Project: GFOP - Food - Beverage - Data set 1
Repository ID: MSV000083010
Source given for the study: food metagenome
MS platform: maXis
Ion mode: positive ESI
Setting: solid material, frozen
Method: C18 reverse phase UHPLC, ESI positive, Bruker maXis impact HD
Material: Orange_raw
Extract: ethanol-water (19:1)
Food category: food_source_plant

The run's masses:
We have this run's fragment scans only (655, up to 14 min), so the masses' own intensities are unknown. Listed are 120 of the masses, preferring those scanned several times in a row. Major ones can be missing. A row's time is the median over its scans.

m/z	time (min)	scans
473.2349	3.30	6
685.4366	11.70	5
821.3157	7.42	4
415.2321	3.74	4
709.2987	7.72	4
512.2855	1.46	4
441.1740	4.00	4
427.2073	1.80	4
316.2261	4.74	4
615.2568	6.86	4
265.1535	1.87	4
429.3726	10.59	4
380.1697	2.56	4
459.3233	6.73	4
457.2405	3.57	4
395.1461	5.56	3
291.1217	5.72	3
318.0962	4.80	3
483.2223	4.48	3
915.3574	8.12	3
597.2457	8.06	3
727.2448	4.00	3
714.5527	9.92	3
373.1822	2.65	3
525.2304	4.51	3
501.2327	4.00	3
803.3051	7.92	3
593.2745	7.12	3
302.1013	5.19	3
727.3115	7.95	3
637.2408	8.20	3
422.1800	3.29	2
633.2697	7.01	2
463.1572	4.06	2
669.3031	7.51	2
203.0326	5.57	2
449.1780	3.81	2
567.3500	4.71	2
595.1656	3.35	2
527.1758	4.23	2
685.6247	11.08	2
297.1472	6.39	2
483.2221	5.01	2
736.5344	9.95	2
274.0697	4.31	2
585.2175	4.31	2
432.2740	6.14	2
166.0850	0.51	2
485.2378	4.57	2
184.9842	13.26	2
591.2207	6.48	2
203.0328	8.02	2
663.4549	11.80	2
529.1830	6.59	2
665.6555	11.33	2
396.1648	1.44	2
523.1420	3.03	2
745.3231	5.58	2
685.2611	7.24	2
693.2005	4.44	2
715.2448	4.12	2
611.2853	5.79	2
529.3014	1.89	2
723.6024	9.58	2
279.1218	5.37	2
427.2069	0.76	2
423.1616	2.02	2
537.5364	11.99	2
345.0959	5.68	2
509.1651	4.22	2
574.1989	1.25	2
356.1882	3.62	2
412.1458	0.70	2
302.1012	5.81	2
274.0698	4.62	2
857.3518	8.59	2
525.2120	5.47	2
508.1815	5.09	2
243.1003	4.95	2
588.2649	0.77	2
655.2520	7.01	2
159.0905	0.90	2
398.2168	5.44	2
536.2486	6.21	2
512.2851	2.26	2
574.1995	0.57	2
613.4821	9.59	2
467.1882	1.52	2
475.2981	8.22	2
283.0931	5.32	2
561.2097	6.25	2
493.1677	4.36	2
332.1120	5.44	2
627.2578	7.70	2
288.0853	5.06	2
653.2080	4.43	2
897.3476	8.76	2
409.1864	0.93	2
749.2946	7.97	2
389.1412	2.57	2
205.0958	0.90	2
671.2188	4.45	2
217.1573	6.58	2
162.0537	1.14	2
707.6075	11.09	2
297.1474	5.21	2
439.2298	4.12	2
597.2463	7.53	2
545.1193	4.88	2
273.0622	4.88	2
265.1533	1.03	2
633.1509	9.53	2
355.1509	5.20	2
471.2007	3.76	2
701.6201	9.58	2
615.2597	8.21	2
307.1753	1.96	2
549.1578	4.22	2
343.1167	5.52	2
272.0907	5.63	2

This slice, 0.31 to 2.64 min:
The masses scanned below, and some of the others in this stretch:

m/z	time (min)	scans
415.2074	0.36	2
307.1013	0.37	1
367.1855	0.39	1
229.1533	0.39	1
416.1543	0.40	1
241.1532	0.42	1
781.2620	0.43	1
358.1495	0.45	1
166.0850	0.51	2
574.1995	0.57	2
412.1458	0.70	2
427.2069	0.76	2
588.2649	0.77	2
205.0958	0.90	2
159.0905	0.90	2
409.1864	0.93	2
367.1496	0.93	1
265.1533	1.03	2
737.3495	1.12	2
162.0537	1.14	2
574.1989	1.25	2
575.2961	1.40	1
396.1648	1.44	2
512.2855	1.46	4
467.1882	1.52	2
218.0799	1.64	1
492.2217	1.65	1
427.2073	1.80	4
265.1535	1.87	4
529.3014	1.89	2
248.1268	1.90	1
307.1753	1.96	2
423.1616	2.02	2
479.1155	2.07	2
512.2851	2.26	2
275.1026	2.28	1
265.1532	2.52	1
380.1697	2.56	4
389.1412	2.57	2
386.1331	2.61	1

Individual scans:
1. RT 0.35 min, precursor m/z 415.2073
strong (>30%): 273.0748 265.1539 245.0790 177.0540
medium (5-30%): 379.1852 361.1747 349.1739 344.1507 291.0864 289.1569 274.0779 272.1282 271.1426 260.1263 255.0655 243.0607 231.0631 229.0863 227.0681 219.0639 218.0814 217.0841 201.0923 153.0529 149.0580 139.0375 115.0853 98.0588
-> Precursor loses 2 H2O to 379.1852, 3 H2O to 361.1747. Small ions: 115.0853 C5H11N2O+. Candidate ion formulas, none certain: C20H27N6O4+, score 0.33. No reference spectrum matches.

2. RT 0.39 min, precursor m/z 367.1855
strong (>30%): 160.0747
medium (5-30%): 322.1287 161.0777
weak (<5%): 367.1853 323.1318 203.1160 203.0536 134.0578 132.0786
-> [M+H]+ of C18H26N2O6; a weak lead is CN(C)CCc1c[nH]c2ccc(OC3OC(CO)C(O)C(O)C3O)cc12 or something close to it. Estimated probability 0.54.
Annotated peaks: 160.0747 = C10H10NO+; 322.1287 = C16H20NO6+ (C2H7N lost); 367.1853 = C18H27N2O6+ precursor

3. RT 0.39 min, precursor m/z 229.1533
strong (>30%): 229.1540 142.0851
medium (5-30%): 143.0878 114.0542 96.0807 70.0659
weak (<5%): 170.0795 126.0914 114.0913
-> [M]+ of C11H21N2O3; best candidate, uncertain: Tmap, CC(C(=O)N1CCCC1C(=O)[O-])[N+](C)(C)C. Estimated probability 0.69.
Annotated peaks: 70.0659 = C4H8N+ (C7H13NO3 lost); 96.0807 = C6H10N+ (C5H11NO3 lost); 114.0542 = C5H8NO2+ (C6H13NO lost); 142.0851 = C7H12NO2+ (C4H9NO lost); 229.1540 = C11H21N2O3+ precursor
Candidates, with the chance of each: Tmap, CC(C(=O)N1CCCC1C(=O)[O-])[N+](C)(C)C as [M]+ 0.69; C[N+](C)(C)CCC(=O)N1CCCC1C(=O)O as [M]+ (in silico) 0.03; other 0.28

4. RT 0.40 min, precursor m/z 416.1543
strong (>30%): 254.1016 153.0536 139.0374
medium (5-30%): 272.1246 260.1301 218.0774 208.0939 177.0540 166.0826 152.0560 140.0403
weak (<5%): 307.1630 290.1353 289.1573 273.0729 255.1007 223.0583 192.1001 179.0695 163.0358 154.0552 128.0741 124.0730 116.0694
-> Best ion formula, uncertain: C18H26NO10+. Estimated probability 0.68.
Annotated peaks: 116.0694 = C5H10NO2+; 139.0374 = C7H7O3+; 153.0536 = C8H9O3+; 177.0540 = C10H9O3+; 179.0695 = C10H11O3+; 208.0939 = C11H14NO3+; 223.0583 = C11H11O5+ (C7H15NO5 lost); 254.1016 = C12H16NO5+ (C6H10O5 lost); 272.1246 = C16H18NO3+; 290.1353 = C16H20NO4+ (C2H6O6 lost)

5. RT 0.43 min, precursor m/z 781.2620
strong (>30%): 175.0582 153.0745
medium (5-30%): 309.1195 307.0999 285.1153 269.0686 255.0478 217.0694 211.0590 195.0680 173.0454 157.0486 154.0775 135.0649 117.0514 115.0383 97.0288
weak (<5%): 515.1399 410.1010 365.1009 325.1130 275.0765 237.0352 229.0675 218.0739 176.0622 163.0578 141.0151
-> Best ion formula, uncertain: C29H49O24+. Estimated probability 0.55.
Annotated peaks: 97.0288 = C5H5O2+; 115.0383 = C5H7O3+; 135.0649 = C5H11O4+; 153.0745 = C5H13O5+; 157.0486 = C7H9O4+; 175.0582 = C7H11O5+; 211.0590 = C10H11O5+; 217.0694 = C9H13O6+; 255.0478 = C11H11O7+; 285.1153 = C10H21O9+; 307.0999 = C12H19O9+; 365.1009 = C21H17O6+

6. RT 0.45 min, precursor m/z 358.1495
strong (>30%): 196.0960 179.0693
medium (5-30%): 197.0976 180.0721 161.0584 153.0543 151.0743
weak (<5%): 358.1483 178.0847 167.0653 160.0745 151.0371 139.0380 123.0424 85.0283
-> Best ion formula, uncertain: C16H24NO8+. Estimated probability 0.77.
Annotated peaks: 151.0371 = C8H7O3+; 151.0743 = C9H11O2+; 153.0543 = C8H9O3+; 161.0584 = C10H9O2+ (C6H15NO6 lost); 178.0847 = C10H12NO2+ (C6H12O6 lost); 179.0693 = C10H11O3+ (C6H13NO5 lost); 196.0960 = C10H14NO3+ (C6H10O5 lost); 358.1483 = C16H24NO8+ precursor

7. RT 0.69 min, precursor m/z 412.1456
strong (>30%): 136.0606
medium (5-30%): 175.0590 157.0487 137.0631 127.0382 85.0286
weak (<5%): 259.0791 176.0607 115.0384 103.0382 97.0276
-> Best ion formula, uncertain: C16H22N5O8+. Estimated probability 0.59.
Annotated peaks: 85.0286 = C4H5O2+; 103.0382 = C4H7O3+; 127.0382 = C6H7O3+

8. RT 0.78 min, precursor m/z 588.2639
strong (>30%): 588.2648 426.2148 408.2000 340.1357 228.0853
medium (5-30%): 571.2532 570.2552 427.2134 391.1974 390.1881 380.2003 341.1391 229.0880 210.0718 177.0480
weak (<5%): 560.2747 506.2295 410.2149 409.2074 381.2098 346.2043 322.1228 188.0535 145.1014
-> Precursor loses H2O to 570.2552, C6H12O6 to 408.2000. Small ions: 145.1014 C11H13+. No confident formula. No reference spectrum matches.

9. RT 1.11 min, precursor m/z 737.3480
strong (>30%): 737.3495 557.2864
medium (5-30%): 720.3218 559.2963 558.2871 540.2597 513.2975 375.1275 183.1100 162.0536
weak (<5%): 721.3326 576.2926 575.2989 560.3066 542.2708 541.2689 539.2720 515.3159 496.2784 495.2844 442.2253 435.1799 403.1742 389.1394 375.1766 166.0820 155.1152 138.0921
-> Precursor loses NH3 to 720.3218, C6H12O6 to 557.2864. Candidate ion formulas, none certain: C36H53N2O14+, score 0.26; C42H49N4O8+, score 0.10. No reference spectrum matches.

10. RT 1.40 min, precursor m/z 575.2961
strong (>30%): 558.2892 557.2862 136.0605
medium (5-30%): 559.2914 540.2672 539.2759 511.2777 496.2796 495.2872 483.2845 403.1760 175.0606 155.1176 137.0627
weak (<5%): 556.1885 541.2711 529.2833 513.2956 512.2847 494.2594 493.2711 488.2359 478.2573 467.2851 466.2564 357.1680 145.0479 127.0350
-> Precursor loses H2O to 557.2862, 2 H2O to 539.2759, CH2O2 + H2O to 511.2777. Small ions: 155.1176 C8H15N2O+. Candidate ion formulas, none certain: C31H39N6O5+, score 0.09. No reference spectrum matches.

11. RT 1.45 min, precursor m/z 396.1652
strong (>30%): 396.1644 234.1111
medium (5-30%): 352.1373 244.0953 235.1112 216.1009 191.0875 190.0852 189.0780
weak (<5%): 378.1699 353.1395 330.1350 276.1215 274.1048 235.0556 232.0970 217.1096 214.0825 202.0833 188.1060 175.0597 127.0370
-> C19H26NO8+; most likely C19H25NO8 as [M+H]+. No structure assigned. Estimated probability 0.88.
Annotated peaks: 190.0852 = C11H12NO2+; 216.1009 = C13H14NO2+ (C6H12O6 lost); 234.1111 = C13H16NO3+ (C6H10O5 lost); 235.1112 = C17H15O+; 244.0953 = C14H14NO3+ (C5H12O5 lost); 276.1215 = C15H18NO4+ (C4H8O4 lost); 352.1373 = C17H22NO7+ (C2H4O lost); 396.1644 = C19H26NO8+ precursor

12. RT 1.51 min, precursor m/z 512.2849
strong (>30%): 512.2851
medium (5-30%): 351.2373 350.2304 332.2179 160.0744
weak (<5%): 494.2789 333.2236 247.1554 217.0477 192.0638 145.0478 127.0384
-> Best ion formula, uncertain: C26H42NO9+. This scan alone may not settle the call. Estimated probability 0.82.
Annotated peaks: 127.0384 = C6H7O3+; 145.0478 = C6H9O4+; 160.0744 = C10H10NO+; 192.0638 = C10H10NO3+; 217.0477 = C12H9O4+; 332.2179 = C20H30NO3+ (C6H12O6 lost); 350.2304 = C20H32NO4+ (C6H10O5 lost); 351.2373 = C17H35O7+ (C9H7NO2 lost); 512.2851 = C26H42NO9+ precursor

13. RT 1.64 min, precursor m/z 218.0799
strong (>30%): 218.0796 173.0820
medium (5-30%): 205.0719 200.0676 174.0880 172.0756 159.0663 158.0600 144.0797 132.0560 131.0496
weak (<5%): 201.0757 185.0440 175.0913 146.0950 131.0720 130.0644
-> [M+H]+ of C12H11NO3; best candidate, uncertain: 2-(1-methyl-4-oxoquinolin-2-yl)acetic acid, Cn1c(CC(=O)O)cc(=O)c2ccccc21. Estimated probability 0.56. Likely class: Quinolines and derivatives.
Annotated peaks: 130.0644 = C9H8N+ (C3H4O3 lost); 131.0496 = C9H7O+ (C3H5NO2 lost); 144.0797 = C10H10N+ (C2H2O3 lost); 158.0600 = C10H8NO+ (C2H4O2 lost); 172.0756 = C11H10NO+ (CH2O2 lost); 200.0676 = C12H10NO2+ (H2O lost); 218.0796 = C12H12NO3+ precursor
Candidates for C12H11NO3 [M+H]+, with the chance of each: 2-(1-methyl-4-oxoquinolin-2-yl)acetic acid, Cn1c(CC(=O)O)cc(=O)c2ccccc21 0.56; 2-(1-methyl-2-oxoquinolin-4-yl)acetic acid, Cn1c(=O)cc(CC(=O)O)c2ccccc21 0.06; other 0.38

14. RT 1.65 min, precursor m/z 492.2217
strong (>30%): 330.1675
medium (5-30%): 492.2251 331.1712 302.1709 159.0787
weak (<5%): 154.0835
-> Best ion formula, uncertain: C25H34NO9+. Estimated probability 0.63.
Annotated peaks: 159.0787 = C11H11O+; 330.1675 = C19H24NO4+ (C6H10O5 lost); 492.2251 = C25H34NO9+ precursor

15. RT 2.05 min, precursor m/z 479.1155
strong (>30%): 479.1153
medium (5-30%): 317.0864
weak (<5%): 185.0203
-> [M+Na]+ of C20H24O12; probably apiosylskimmin, O=c1ccc2ccc(OC3OC(COC4OCC(O)(CO)C4O)C(O)C(O)C3O)cc2o1 or a near isomer. Estimated probability 0.80. Likely class: Coumarins and derivatives. This scan alone may not settle the call.
Annotated peaks: 185.0203 = C9H6NaO3+; 317.0864 = C13H17O9+ (C7H7NaO3 lost); 479.1153 = C20H24NaO12+ precursor
Candidates for C20H24O12 [M+Na]+, with the chance of each: apiosylskimmin, O=c1ccc2ccc(OC3OC(COC4OCC(O)(CO)C4O)C(O)C(O)C3O)cc2o1 0.43; O=c1ccc2ccc(OC3OC(CO)C(O)C(O)C3OC3OCC(O)(CO)C3O)cc2o1 0.16; O=c1ccc2ccc(OC3OC(COC4OCC(O)C(O)C4O)C(O)C(O)C3O)cc2o1 0.06; other 0.35

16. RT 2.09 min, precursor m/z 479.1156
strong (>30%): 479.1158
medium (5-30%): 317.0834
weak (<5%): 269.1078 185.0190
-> [M+Na]+ of C20H24O12; probably apiosylskimmin, O=c1ccc2ccc(OC3OC(COC4OCC(O)(CO)C4O)C(O)C(O)C3O)cc2o1 or a near isomer. Estimated probability 0.80. Likely class: Coumarins and derivatives. This scan alone may not settle the call.
Annotated peaks: 185.0190 = C9H6NaO3+; 479.1158 = C20H24NaO12+ precursor
Candidates for C20H24O12 [M+Na]+, with the chance of each: apiosylskimmin, O=c1ccc2ccc(OC3OC(COC4OCC(O)(CO)C4O)C(O)C(O)C3O)cc2o1 0.43; O=c1ccc2ccc(OC3OC(CO)C(O)C(O)C3OC3OCC(O)(CO)C3O)cc2o1 0.16; O=c1ccc2ccc(OC3OC(COC4OCC(O)C(O)C4O)C(O)C(O)C3O)cc2o1 0.06; other 0.35

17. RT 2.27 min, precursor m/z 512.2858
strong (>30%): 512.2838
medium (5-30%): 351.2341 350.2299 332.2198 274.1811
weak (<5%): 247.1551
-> C26H42NO9+; most likely C26H41NO9 as [M+H]+. No structure assigned. Estimated probability 0.80.
Annotated peaks: 332.2198 = C20H30NO3+ (C6H12O6 lost); 350.2299 = C20H32NO4+ (C6H10O5 lost); 512.2838 = C26H42NO9+ precursor

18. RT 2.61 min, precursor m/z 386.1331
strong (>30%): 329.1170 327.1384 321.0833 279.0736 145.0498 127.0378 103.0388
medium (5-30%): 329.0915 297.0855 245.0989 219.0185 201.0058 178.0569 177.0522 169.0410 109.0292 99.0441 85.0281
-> Small ions: 103.0388 C4H7O3+, 85.0281 C4H5O2+. No confident formula. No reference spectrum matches.

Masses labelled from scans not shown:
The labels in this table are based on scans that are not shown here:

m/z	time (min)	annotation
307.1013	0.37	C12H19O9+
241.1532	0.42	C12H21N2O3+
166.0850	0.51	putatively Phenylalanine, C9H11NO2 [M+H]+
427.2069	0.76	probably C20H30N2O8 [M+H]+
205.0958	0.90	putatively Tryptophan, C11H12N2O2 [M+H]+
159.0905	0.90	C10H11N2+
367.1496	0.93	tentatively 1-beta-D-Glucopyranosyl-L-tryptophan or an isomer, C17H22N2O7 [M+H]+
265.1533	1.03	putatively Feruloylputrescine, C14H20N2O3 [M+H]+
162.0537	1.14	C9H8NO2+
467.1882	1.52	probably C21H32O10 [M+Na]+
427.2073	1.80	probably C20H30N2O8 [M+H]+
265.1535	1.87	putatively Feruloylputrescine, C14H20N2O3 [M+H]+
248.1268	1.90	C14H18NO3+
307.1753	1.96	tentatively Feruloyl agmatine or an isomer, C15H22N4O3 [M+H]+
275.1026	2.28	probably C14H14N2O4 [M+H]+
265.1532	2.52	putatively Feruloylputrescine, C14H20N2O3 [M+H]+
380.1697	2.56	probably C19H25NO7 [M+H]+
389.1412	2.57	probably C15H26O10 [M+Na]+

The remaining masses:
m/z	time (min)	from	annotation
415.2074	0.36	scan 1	unassigned
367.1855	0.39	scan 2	tentatively CN(C)CCc1c[nH]c2ccc(OC3OC(CO)C(O)C(O)C3O)cc12 or an isomer, C18H26N2O6 [M+H]+
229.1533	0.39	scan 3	tentatively Tmap, C11H21N2O3 [M]+
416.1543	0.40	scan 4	tentatively C18H26NO10+
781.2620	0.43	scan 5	tentatively C29H49O24+
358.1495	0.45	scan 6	tentatively C16H24NO8+
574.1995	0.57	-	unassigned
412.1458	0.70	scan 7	tentatively C16H22N5O8+
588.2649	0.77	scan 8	unassigned
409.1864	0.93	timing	probably [2M+H]+ of the molecule that gives 205.0958 (putatively Tryptophan)
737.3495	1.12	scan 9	unassigned
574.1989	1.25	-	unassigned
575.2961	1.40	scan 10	unassigned
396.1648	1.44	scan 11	probably C19H25NO8 [M+H]+
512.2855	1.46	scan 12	tentatively C26H42NO9+
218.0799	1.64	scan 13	tentatively 2-(1-methyl-4-oxoquinolin-2-yl)acetic acid, C12H11NO3 [M+H]+
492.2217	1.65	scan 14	tentatively C25H34NO9+
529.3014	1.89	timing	probably [2M+H]+ of the molecule that gives 265.1535 (putatively Feruloylputrescine)
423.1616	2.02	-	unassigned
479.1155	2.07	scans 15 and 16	likely apiosylskimmin or an isomer, C20H24O12 [M+Na]+
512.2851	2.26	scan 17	probably C26H41NO9 [M+H]+
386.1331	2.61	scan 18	unassigned

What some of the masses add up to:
- At 0.90 min, 2 masses probably come from one molecule, putatively Tryptophan (C11H12N2O2): 205.0958 [M+H]+ and 409.1864 [2M+H]+.
- At 1.87 min, 2 masses probably come from one molecule, putatively Feruloylputrescine (C14H20N2O3): 265.1535 [M+H]+ and 529.3014 [2M+H]+.